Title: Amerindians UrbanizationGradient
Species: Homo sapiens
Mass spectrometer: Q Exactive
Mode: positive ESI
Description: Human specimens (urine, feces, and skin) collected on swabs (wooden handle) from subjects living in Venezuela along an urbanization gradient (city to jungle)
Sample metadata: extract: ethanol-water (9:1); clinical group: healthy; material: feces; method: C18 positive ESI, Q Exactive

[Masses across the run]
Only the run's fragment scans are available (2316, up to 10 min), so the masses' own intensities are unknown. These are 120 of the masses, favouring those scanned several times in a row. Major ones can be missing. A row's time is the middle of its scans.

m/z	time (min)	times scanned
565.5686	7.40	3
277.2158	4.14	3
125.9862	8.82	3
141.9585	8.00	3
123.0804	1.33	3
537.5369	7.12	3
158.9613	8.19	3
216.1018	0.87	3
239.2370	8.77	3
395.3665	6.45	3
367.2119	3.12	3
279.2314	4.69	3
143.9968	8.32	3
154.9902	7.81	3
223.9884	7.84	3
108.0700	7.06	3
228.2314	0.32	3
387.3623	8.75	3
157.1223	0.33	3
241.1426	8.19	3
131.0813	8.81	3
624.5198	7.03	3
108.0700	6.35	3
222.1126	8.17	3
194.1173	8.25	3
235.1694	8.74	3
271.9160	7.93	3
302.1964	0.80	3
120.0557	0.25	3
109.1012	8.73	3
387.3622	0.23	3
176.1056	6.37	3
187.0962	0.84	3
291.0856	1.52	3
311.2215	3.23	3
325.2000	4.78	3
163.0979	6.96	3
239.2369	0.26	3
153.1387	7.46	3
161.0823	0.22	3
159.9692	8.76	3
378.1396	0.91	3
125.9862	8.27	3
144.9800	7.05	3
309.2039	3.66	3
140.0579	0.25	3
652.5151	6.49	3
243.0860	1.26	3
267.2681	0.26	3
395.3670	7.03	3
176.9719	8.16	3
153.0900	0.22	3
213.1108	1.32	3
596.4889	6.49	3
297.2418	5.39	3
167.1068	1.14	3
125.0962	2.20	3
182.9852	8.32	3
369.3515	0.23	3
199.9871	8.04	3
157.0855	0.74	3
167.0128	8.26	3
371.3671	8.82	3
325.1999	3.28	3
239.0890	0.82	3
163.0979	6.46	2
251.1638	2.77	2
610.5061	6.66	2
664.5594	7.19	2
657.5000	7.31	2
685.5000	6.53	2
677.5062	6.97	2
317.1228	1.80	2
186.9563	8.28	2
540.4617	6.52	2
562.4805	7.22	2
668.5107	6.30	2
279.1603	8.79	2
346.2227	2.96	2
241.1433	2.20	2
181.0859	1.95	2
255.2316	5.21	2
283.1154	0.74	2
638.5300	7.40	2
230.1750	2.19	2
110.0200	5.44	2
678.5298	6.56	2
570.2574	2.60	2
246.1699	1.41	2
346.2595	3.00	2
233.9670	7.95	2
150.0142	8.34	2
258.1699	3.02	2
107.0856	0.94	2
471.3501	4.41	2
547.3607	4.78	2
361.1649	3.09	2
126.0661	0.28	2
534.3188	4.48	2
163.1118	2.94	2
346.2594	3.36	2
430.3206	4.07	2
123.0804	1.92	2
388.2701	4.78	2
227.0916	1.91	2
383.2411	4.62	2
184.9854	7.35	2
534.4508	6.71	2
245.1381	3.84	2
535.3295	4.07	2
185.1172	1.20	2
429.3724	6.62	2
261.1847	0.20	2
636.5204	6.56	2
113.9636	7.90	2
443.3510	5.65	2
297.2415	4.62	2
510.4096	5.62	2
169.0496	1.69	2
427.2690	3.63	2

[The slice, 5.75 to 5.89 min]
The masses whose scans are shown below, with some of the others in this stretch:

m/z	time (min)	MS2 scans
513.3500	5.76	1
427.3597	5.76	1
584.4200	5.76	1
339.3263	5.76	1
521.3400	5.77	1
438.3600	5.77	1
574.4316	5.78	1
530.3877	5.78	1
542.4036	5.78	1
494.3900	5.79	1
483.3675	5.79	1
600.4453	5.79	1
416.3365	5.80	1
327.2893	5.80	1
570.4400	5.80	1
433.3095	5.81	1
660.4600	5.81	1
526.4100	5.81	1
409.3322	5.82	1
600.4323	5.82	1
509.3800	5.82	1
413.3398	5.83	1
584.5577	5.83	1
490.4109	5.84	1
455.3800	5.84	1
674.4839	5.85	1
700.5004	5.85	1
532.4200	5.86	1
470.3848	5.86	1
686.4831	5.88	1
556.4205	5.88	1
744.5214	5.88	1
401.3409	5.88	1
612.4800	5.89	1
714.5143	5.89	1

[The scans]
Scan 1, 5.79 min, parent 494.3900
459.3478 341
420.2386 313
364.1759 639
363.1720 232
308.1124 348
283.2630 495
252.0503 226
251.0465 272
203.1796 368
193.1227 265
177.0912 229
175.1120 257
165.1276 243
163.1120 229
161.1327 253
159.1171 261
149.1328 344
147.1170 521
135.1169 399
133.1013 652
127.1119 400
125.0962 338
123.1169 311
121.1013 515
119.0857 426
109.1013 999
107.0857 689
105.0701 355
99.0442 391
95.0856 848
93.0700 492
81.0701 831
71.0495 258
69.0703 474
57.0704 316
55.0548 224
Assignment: By mass alone: 165.1276 C11H17O+, 163.1120 C11H15O+, 161.1327 C12H17+, 159.1171 C12H15+, 149.1328 C11H17+, 127.1119 C8H15O+, 123.1169 C9H15+, 119.0857 C9H11+, 109.1013 C8H13+, 107.0857 C8H11+, 105.0701 C8H9+, 99.0442 C5H7O2+, 95.0856 C7H11+, 93.0700 C7H9+, 81.0701 C6H9+, 71.0495 C4H7O+, 69.0703 C5H9+, 57.0704 C4H9+, 55.0548 C4H7+.

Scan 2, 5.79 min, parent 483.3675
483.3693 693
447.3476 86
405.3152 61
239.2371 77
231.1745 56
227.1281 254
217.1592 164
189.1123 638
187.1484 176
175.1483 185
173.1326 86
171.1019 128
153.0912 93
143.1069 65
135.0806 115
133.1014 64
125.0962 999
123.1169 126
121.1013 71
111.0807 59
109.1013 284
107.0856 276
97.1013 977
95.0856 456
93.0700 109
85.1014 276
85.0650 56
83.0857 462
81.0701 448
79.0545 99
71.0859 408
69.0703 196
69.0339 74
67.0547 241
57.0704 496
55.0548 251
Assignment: Tentative composition C28H51O6+. Possibly formed in the source.
Peak formulas, by exact mass: 483.3693 C28H51O6+ precursor; 447.3476 C28H47O4+ (loss of 2 H2O); 239.2371 C16H31O+; 231.1745 C16H23O+; 227.1281 C12H19O4+; 217.1592 C15H21O+; 189.1123 C9H17O4+; 187.1484 C14H19+; 175.1483 C13H19+; 173.1326 C13H17+; 171.1019 C9H15O3+; 153.0912 C9H13O2+; 143.1069 C8H15O2+; 135.0806 C9H11O+; 123.1169 C9H15+; 111.0807 C7H11O+; 109.1013 C8H13+; 107.0856 C8H11+; 97.1013 C7H13+; 95.0856 C7H11+; 93.0700 C7H9+; 85.1014 C6H13+; 85.0650 C5H9O+; 83.0857 C6H11+; 81.0701 C6H9+; 79.0545 C6H7+; 71.0859 C5H11+; 69.0703 C5H9+; 69.0339 C4H5O+; 67.0547 C5H7+; 57.0704 C4H9+; 55.0548 C4H7+

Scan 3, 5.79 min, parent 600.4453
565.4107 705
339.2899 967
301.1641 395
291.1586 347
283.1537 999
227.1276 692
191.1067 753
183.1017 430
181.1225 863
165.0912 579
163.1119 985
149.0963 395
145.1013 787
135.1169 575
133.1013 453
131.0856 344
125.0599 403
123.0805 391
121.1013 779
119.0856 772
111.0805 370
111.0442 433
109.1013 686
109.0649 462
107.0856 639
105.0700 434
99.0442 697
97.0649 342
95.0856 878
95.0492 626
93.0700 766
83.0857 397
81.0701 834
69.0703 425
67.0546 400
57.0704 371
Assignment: Tentative composition C33H62NO8+.
Peak formulas, by exact mass: 565.4107 C33H57O7+ (loss of H2O + NH3); 339.2899 C21H39O3+; 301.1641 C15H25O6+; 291.1586 C17H23O4+; 283.1537 C15H23O5+; 227.1276 C12H19O4+; 191.1067 C12H15O2+; 183.1017 C10H15O3+; 181.1225 C11H17O2+; 165.0912 C10H13O2+; 163.1119 C11H15O+; 149.0963 C10H13O+; 145.1013 C11H13+; 131.0856 C10H11+; 125.0599 C7H9O2+; 119.0856 C9H11+; 111.0805 C7H11O+; 111.0442 C6H7O2+; 109.1013 C8H13+; 109.0649 C7H9O+; 107.0856 C8H11+; 105.0700 C8H9+; 99.0442 C5H7O2+; 97.0649 C6H9O+; 95.0856 C7H11+; 95.0492 C6H7O+; 93.0700 C7H9+; 83.0857 C6H11+; 81.0701 C6H9+; 69.0703 C5H9+; 67.0546 C5H7+; 57.0704 C4H9+

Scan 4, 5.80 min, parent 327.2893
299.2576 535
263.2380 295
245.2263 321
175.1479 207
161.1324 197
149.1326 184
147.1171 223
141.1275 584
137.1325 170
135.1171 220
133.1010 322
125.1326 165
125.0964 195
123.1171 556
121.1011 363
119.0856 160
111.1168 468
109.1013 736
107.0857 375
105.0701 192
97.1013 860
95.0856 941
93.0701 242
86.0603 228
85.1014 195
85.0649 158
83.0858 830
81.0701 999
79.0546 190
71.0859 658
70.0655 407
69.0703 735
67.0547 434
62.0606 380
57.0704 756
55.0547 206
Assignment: Mass differences fit C2H4 to 299.2576. By mass alone: 137.1325 C10H17+, 125.1326 C9H17+, 123.1171 C9H15+, 119.0856 C9H11+, 111.1168 C8H15+, 109.1013 C8H13+, 107.0857 C8H11+, 105.0701 C8H9+, 97.1013 C7H13+, 95.0856 C7H11+, 93.0701 C7H9+, 86.0603 C4H8NO+, 85.1014 C6H13+, 85.0649 C5H9O+, 83.0858 C6H11+, 81.0701 C6H9+, 79.0546 C6H7+, 71.0859 C5H11+, 70.0655 C4H8N+, 69.0703 C5H9+, 67.0547 C5H7+, 62.0606 C2H8NO+, 57.0704 C4H9+, 55.0547 C4H7+. Commonly read as 70.0655 (proline immonium), though other structures fit.

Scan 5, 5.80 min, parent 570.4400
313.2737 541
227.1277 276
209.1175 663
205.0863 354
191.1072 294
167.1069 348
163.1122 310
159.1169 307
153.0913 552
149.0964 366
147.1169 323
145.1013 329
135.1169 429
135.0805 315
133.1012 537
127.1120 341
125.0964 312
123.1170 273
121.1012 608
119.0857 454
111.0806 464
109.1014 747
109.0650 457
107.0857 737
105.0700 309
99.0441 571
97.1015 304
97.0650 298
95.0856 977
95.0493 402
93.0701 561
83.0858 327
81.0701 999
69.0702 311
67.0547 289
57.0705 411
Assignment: By mass alone: 163.1122 C11H15O+, 159.1169 C12H15+, 149.0964 C10H13O+, 145.1013 C11H13+, 127.1120 C8H15O+, 123.1170 C9H15+, 119.0857 C9H11+, 111.0806 C7H11O+, 109.1014 C8H13+, 109.0650 C7H9O+, 107.0857 C8H11+, 105.0700 C8H9+, 97.1015 C7H13+, 97.0650 C6H9O+, 95.0856 C7H11+, 95.0493 C6H7O+, 93.0701 C7H9+, 83.0858 C6H11+, 81.0701 C6H9+, 69.0702 C5H9+, 67.0547 C5H7+, 57.0705 C4H9+.

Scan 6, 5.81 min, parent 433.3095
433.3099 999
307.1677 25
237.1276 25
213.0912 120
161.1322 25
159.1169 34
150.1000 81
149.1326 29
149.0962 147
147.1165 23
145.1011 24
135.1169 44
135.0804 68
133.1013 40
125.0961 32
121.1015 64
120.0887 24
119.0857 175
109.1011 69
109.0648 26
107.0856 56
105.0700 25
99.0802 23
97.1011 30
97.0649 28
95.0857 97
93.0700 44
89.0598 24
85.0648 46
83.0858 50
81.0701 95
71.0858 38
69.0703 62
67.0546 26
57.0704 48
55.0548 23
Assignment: Tentative formulas, best first: C30H41O2+ 0.82. If C30H41O2+: assigned product ions: 237.1276 C17H17O+, 213.0912 C14H13O2+, 161.1322 C12H17+, 159.1169 C12H15+, 149.1326 C11H17+, 149.0962 C10H13O+, 145.1011 C11H13+, 135.0804 C9H11O+, 119.0857 C9H11+, 109.1011 C8H13+, 109.0648 C7H9O+, 107.0856 C8H11+, 105.0700 C8H9+, 99.0802 C6H11O+, 97.1011 C7H13+, 97.0649 C6H9O+, 95.0857 C7H11+, 93.0700 C7H9+, 85.0648 C5H9O+, 83.0858 C6H11+, 81.0701 C6H9+, 71.0858 C5H11+, 69.0703 C5H9+, 67.0546 C5H7+, 57.0704 C4H9+, 55.0548 C4H7+.

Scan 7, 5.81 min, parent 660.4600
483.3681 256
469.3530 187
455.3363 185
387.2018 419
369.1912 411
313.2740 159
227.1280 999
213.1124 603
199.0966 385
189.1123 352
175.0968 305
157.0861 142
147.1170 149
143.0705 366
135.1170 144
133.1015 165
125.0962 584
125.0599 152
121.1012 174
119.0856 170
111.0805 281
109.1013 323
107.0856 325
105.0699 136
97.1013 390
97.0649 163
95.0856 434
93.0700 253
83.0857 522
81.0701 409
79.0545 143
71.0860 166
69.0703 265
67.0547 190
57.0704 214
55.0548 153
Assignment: Tentative formulas, best first: C35H67NO8P+ 0.73. Top candidate: [M+H]+ of C35H66NO8P. If C35H67NO8P+: fragment formulas: 313.2740 C19H37O3+, 227.1280 C12H19O4+, 213.1124 C11H17O4+, 199.0966 C10H15O4+, 189.1123 C9H17O4+, 175.0968 C8H15O4+, 157.0861 C8H13O3+, 143.0705 C7H11O3+, 125.0599 C7H9O2+, 119.0856 C9H11+, 111.0805 C7H11O+, 109.1013 C8H13+, 107.0856 C8H11+, 105.0699 C8H9+, 97.1013 C7H13+, 97.0649 C6H9O+, 95.0856 C7H11+, 93.0700 C7H9+, 83.0857 C6H11+, 81.0701 C6H9+, 79.0545 C6H7+, 71.0860 C5H11+, 69.0703 C5H9+, 67.0547 C5H7+, 57.0704 C4H9+, 55.0548 C4H7+.

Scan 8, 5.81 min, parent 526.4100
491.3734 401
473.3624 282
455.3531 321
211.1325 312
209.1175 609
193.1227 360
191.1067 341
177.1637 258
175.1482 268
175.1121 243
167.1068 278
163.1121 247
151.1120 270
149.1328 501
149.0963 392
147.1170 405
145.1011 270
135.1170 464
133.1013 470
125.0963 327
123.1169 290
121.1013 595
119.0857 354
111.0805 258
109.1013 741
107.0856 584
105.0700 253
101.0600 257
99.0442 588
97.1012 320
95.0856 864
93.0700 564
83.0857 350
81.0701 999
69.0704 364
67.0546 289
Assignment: Likely formula C30H52O6 ([M+NH4]+, ion C30H56NO6+).
Peak formulas, by exact mass: 491.3734 C30H51O5+ (loss of H2O + NH3); 473.3624 C30H49O4+ (loss of 2 H2O + NH3); 455.3531 C30H47O3+; 211.1325 C12H19O3+; 209.1175 C12H17O3+; 193.1227 C12H17O2+; 191.1067 C12H15O2+; 177.1637 C13H21+; 175.1482 C13H19+; 175.1121 C12H15O+; 167.1068 C10H15O2+; 163.1121 C11H15O+; 151.1120 C10H15O+; 149.1328 C11H17+; 149.0963 C10H13O+; 145.1011 C11H13+; 123.1169 C9H15+; 119.0857 C9H11+; 111.0805 C7H11O+; 109.1013 C8H13+; 107.0856 C8H11+; 105.0700 C8H9+; 101.0600 C5H9O2+; 99.0442 C5H7O2+; 97.1012 C7H13+; 95.0856 C7H11+; 93.0700 C7H9+; 83.0857 C6H11+; 81.0701 C6H9+; 69.0704 C5H9+; 67.0546 C5H7+

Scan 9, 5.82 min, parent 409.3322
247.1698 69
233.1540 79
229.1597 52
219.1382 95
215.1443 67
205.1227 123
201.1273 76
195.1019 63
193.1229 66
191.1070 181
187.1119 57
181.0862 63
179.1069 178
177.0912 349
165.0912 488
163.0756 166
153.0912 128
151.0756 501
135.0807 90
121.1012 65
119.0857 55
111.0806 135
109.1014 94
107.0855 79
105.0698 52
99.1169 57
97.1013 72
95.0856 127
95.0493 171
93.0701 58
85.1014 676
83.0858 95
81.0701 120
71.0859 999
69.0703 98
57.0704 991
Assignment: Tentative composition C25H45O4+. A better scan would help confirm this.
Peak formulas, by exact mass: 219.1382 C14H19O2+; 215.1443 C15H19O+; 205.1227 C13H17O2+; 201.1273 C14H17O+; 195.1019 C11H15O3+; 193.1229 C12H17O2+; 191.1070 C12H15O2+; 187.1119 C13H15O+; 181.0862 C10H13O3+; 179.1069 C11H15O2+; 177.0912 C11H13O2+; 165.0912 C10H13O2+; 163.0756 C10H11O2+; 153.0912 C9H13O2+; 151.0756 C9H11O2+; 135.0807 C9H11O+; 119.0857 C9H11+; 111.0806 C7H11O+; 109.1014 C8H13+; 107.0855 C8H11+; 105.0698 C8H9+; 99.1169 C7H15+; 97.1013 C7H13+; 95.0856 C7H11+; 95.0493 C6H7O+; 93.0701 C7H9+; 85.1014 C6H13+; 83.0858 C6H11+; 81.0701 C6H9+; 71.0859 C5H11+; 69.0703 C5H9+; 57.0704 C4H9+

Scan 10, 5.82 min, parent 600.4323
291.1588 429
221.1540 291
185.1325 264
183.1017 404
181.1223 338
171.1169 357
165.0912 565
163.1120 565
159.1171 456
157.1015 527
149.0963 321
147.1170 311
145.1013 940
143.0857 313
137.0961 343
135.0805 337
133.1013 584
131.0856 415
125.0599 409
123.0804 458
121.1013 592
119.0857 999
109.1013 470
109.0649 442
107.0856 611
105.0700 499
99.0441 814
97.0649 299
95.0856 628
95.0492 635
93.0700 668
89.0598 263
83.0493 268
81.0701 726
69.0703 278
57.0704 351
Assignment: By mass alone: 171.1169 C13H15+, 163.1120 C11H15O+, 159.1171 C12H15+, 157.1015 C12H13+, 149.0963 C10H13O+, 145.1013 C11H13+, 143.0857 C11H11+, 131.0856 C10H11+, 125.0599 C7H9O2+, 119.0857 C9H11+, 109.1013 C8H13+, 109.0649 C7H9O+, 107.0856 C8H11+, 105.0700 C8H9+, 97.0649 C6H9O+, 95.0856 C7H11+, 93.0700 C7H9+, 89.0598 C4H9O2+, 83.0493 C5H7O+, 81.0701 C6H9+, 69.0703 C5H9+, 57.0704 C4H9+. Commonly read as 89.0598 (polyethylene glycol unit), though other structures fit. Tentative formulas, best first: C29H62NO11+ 0.25.

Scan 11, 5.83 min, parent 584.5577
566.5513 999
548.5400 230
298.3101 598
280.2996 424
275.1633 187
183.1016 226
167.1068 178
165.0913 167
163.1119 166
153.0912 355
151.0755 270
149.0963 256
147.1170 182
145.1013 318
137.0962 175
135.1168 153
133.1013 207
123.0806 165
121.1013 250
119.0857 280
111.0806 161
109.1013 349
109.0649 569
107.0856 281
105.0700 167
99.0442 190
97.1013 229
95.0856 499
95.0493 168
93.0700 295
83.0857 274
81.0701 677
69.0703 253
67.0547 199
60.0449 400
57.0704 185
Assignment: Tentatively the lipid Cer 36:0;O3 (C36H73NO4, [M+H]+). A better scan would help confirm this.
Peak formulas, by exact mass: 566.5513 C36H72NO3+ (loss of H2O); 548.5400 C36H70NO2+ (loss of 2 H2O); 298.3101 C19H40NO+; 280.2996 C19H38N+; 183.1016 C10H15O3+; 167.1068 C10H15O2+; 165.0913 C10H13O2+; 163.1119 C11H15O+; 153.0912 C9H13O2+; 151.0755 C9H11O2+; 149.0963 C10H13O+; 145.1013 C11H13+; 137.0962 C9H13O+; 119.0857 C9H11+; 111.0806 C7H11O+; 109.1013 C8H13+; 109.0649 C7H9O+; 107.0856 C8H11+; 105.0700 C8H9+; 99.0442 C5H7O2+; 97.1013 C7H13+; 95.0856 C7H11+; 95.0493 C6H7O+; 93.0700 C7H9+; 83.0857 C6H11+; 81.0701 C6H9+; 69.0703 C5H9+; 67.0547 C5H7+; 60.0449 C2H6NO+; 57.0704 C4H9+

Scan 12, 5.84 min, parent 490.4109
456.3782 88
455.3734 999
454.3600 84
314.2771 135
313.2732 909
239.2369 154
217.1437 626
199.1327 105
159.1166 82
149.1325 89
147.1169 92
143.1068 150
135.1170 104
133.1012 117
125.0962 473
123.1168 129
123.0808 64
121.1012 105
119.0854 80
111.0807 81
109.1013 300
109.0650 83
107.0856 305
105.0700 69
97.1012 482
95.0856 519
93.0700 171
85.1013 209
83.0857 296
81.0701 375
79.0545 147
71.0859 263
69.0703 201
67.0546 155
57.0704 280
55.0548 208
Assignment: Tentative composition C27H56NO6+.
Peak formulas, by exact mass: 455.3734 C27H51O5+ (loss of H2O + NH3); 313.2732 C19H37O3+ (loss of C8H19NO3); 239.2369 C16H31O+; 217.1437 C11H21O4+; 199.1327 C11H19O3+; 159.1166 C12H15+; 149.1325 C11H17+; 143.1068 C8H15O2+; 123.1168 C9H15+; 119.0854 C9H11+; 111.0807 C7H11O+; 109.1013 C8H13+; 109.0650 C7H9O+; 107.0856 C8H11+; 105.0700 C8H9+; 97.1012 C7H13+; 95.0856 C7H11+; 93.0700 C7H9+; 85.1013 C6H13+; 83.0857 C6H11+; 81.0701 C6H9+; 79.0545 C6H7+; 71.0859 C5H11+; 69.0703 C5H9+; 67.0546 C5H7+; 57.0704 C4H9+; 55.0548 C4H7+

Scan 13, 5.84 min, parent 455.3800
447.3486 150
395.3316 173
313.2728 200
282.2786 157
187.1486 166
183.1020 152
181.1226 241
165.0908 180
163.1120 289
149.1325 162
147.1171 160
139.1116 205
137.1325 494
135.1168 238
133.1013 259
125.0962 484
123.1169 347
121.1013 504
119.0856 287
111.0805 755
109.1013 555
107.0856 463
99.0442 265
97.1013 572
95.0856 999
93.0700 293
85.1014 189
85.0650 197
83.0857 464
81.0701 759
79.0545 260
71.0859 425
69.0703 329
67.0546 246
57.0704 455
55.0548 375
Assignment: By mass alone: 163.1120 C11H15O+, 149.1325 C11H17+, 137.1325 C10H17+, 123.1169 C9H15+, 119.0856 C9H11+, 109.1013 C8H13+, 107.0856 C8H11+, 99.0442 C5H7O2+, 97.1013 C7H13+, 95.0856 C7H11+, 93.0700 C7H9+, 85.1014 C6H13+, 85.0650 C5H9O+, 83.0857 C6H11+, 81.0701 C6H9+, 79.0545 C6H7+, 71.0859 C5H11+, 69.0703 C5H9+, 67.0546 C5H7+, 57.0704 C4H9+, 55.0548 C4H7+.

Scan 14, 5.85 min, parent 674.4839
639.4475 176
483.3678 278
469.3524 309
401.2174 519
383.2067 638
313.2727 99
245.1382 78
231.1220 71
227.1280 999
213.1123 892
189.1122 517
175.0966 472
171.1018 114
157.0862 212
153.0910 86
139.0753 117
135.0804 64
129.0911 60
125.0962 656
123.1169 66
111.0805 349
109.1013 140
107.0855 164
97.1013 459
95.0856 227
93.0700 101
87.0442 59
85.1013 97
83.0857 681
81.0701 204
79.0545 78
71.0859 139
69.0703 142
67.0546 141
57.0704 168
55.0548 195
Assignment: Tentative composition C36H68NO10+.
Peak formulas, by exact mass: 639.4475 C36H63O9+ (loss of H2O + NH3); 483.3678 C28H51O6+ (loss of C8H17NO4); 469.3524 C27H49O6+; 401.2174 C20H33O8+; 313.2727 C19H37O3+; 245.1382 C12H21O5+; 231.1220 C11H19O5+; 227.1280 C12H19O4+; 213.1123 C11H17O4+; 189.1122 C9H17O4+; 175.0966 C8H15O4+; 171.1018 C9H15O3+; 157.0862 C8H13O3+; 153.0910 C9H13O2+; 139.0753 C8H11O2+; 135.0804 C9H11O+; 129.0911 C7H13O2+; 123.1169 C9H15+; 111.0805 C7H11O+; 109.1013 C8H13+; 107.0855 C8H11+; 97.1013 C7H13+; 95.0856 C7H11+; 93.0700 C7H9+; 87.0442 C4H7O2+; 85.1013 C6H13+; 83.0857 C6H11+; 81.0701 C6H9+; 79.0545 C6H7+; 71.0859 C5H11+; 69.0703 C5H9+; 67.0546 C5H7+; 57.0704 C4H9+; 55.0548 C4H7+

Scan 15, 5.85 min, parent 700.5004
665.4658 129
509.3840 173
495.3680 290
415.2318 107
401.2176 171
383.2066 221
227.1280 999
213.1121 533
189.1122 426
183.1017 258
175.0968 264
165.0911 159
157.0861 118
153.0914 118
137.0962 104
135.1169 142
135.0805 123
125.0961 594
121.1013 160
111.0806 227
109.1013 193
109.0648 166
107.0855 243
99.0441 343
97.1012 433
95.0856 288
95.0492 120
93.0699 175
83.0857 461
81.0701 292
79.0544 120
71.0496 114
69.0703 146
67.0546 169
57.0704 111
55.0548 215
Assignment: Tentative composition C38H70NO10+.
Peak formulas, by exact mass: 665.4658 C38H65O9+ (loss of H2O + NH3); 509.3840 C30H53O6+ (loss of C8H17NO4); 495.3680 C29H51O6+; 415.2318 C21H35O8+; 401.2176 C20H33O8+; 383.2066 C20H31O7+; 227.1280 C12H19O4+; 213.1121 C11H17O4+; 189.1122 C9H17O4+; 183.1017 C10H15O3+; 175.0968 C8H15O4+; 165.0911 C10H13O2+; 157.0861 C8H13O3+; 153.0914 C9H13O2+; 137.0962 C9H13O+; 135.0805 C9H11O+; 111.0806 C7H11O+; 109.1013 C8H13+; 109.0648 C7H9O+; 107.0855 C8H11+; 99.0441 C5H7O2+; 97.1012 C7H13+; 95.0856 C7H11+; 95.0492 C6H7O+; 93.0699 C7H9+; 83.0857 C6H11+; 81.0701 C6H9+; 79.0544 C6H7+; 71.0496 C4H7O+; 69.0703 C5H9+; 67.0546 C5H7+; 57.0704 C4H9+; 55.0548 C4H7+

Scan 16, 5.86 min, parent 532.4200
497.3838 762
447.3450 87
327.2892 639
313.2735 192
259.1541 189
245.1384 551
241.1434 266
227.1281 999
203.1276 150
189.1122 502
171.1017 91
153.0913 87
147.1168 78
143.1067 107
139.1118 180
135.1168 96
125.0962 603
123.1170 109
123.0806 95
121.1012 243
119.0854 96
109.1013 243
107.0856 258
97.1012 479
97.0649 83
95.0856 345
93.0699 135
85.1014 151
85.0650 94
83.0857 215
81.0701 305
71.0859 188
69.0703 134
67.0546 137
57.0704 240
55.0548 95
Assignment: Tentative composition C29H58NO7+.
Peak formulas, by exact mass: 497.3838 C29H53O6+ (loss of H2O + NH3); 447.3450 C28H47O4+; 327.2892 C20H39O3+; 313.2735 C19H37O3+; 259.1541 C13H23O5+; 245.1384 C12H21O5+; 241.1434 C13H21O4+; 227.1281 C12H19O4+; 203.1276 C10H19O4+; 189.1122 C9H17O4+; 171.1017 C9H15O3+; 153.0913 C9H13O2+; 143.1067 C8H15O2+; 139.1118 C9H15O+; 123.1170 C9H15+; 119.0854 C9H11+; 109.1013 C8H13+; 107.0856 C8H11+; 97.1012 C7H13+; 97.0649 C6H9O+; 95.0856 C7H11+; 93.0699 C7H9+; 85.1014 C6H13+; 85.0650 C5H9O+; 83.0857 C6H11+; 81.0701 C6H9+; 71.0859 C5H11+; 69.0703 C5H9+; 67.0546 C5H7+; 57.0704 C4H9+; 55.0548 C4H7+

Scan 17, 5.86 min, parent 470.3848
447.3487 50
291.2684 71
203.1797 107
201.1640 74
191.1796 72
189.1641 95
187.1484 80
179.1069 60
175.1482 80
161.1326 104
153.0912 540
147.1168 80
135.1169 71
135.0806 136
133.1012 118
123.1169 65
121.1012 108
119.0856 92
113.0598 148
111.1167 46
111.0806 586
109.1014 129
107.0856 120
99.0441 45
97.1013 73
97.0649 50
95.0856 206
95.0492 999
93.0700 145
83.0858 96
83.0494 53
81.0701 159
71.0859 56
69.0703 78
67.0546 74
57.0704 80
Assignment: Tentative composition C27H52NO5+. This ion alone may not settle the call.
Peak formulas, by exact mass: 291.2684 C20H35O+ (loss of C7H17NO4); 203.1797 C15H23+; 201.1640 C15H21+; 191.1796 C14H23+; 189.1641 C14H21+; 187.1484 C14H19+; 179.1069 C11H15O2+; 175.1482 C13H19+; 161.1326 C12H17+; 153.0912 C9H13O2+; 135.0806 C9H11O+; 123.1169 C9H15+; 119.0856 C9H11+; 113.0598 C6H9O2+; 111.1167 C8H15+; 111.0806 C7H11O+; 109.1014 C8H13+; 107.0856 C8H11+; 99.0441 C5H7O2+; 97.1013 C7H13+; 97.0649 C6H9O+; 95.0856 C7H11+; 95.0492 C6H7O+; 93.0700 C7H9+; 83.0858 C6H11+; 83.0494 C5H7O+; 81.0701 C6H9+; 71.0859 C5H11+; 69.0703 C5H9+; 67.0546 C5H7+; 57.0704 C4H9+

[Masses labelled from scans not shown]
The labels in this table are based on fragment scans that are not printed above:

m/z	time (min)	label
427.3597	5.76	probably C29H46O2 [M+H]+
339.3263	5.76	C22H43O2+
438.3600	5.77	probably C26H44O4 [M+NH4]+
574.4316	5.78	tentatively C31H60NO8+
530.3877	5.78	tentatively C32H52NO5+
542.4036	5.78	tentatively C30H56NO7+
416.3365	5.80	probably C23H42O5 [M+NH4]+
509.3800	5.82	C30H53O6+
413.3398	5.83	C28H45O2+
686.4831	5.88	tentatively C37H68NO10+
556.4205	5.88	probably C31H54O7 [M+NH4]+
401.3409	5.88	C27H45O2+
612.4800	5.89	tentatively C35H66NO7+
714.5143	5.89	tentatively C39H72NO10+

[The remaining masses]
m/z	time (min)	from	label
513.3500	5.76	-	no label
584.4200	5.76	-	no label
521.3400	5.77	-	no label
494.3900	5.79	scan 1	no label
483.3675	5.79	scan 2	tentatively C28H51O6+
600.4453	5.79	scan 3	tentatively C33H62NO8+
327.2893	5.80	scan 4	no label
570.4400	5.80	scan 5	no label
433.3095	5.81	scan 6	no label
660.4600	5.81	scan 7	no label
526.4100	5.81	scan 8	probably C30H52O6 [M+NH4]+
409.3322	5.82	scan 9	tentatively C25H45O4+
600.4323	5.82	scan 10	no label
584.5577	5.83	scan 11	tentatively Cer 36:0;O3, C36H73NO4 [M+H]+
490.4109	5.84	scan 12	tentatively C27H56NO6+
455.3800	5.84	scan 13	no label
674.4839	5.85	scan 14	tentatively C36H68NO10+
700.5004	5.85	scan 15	tentatively C38H70NO10+
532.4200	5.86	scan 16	tentatively C29H58NO7+
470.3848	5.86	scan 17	tentatively C27H52NO5+
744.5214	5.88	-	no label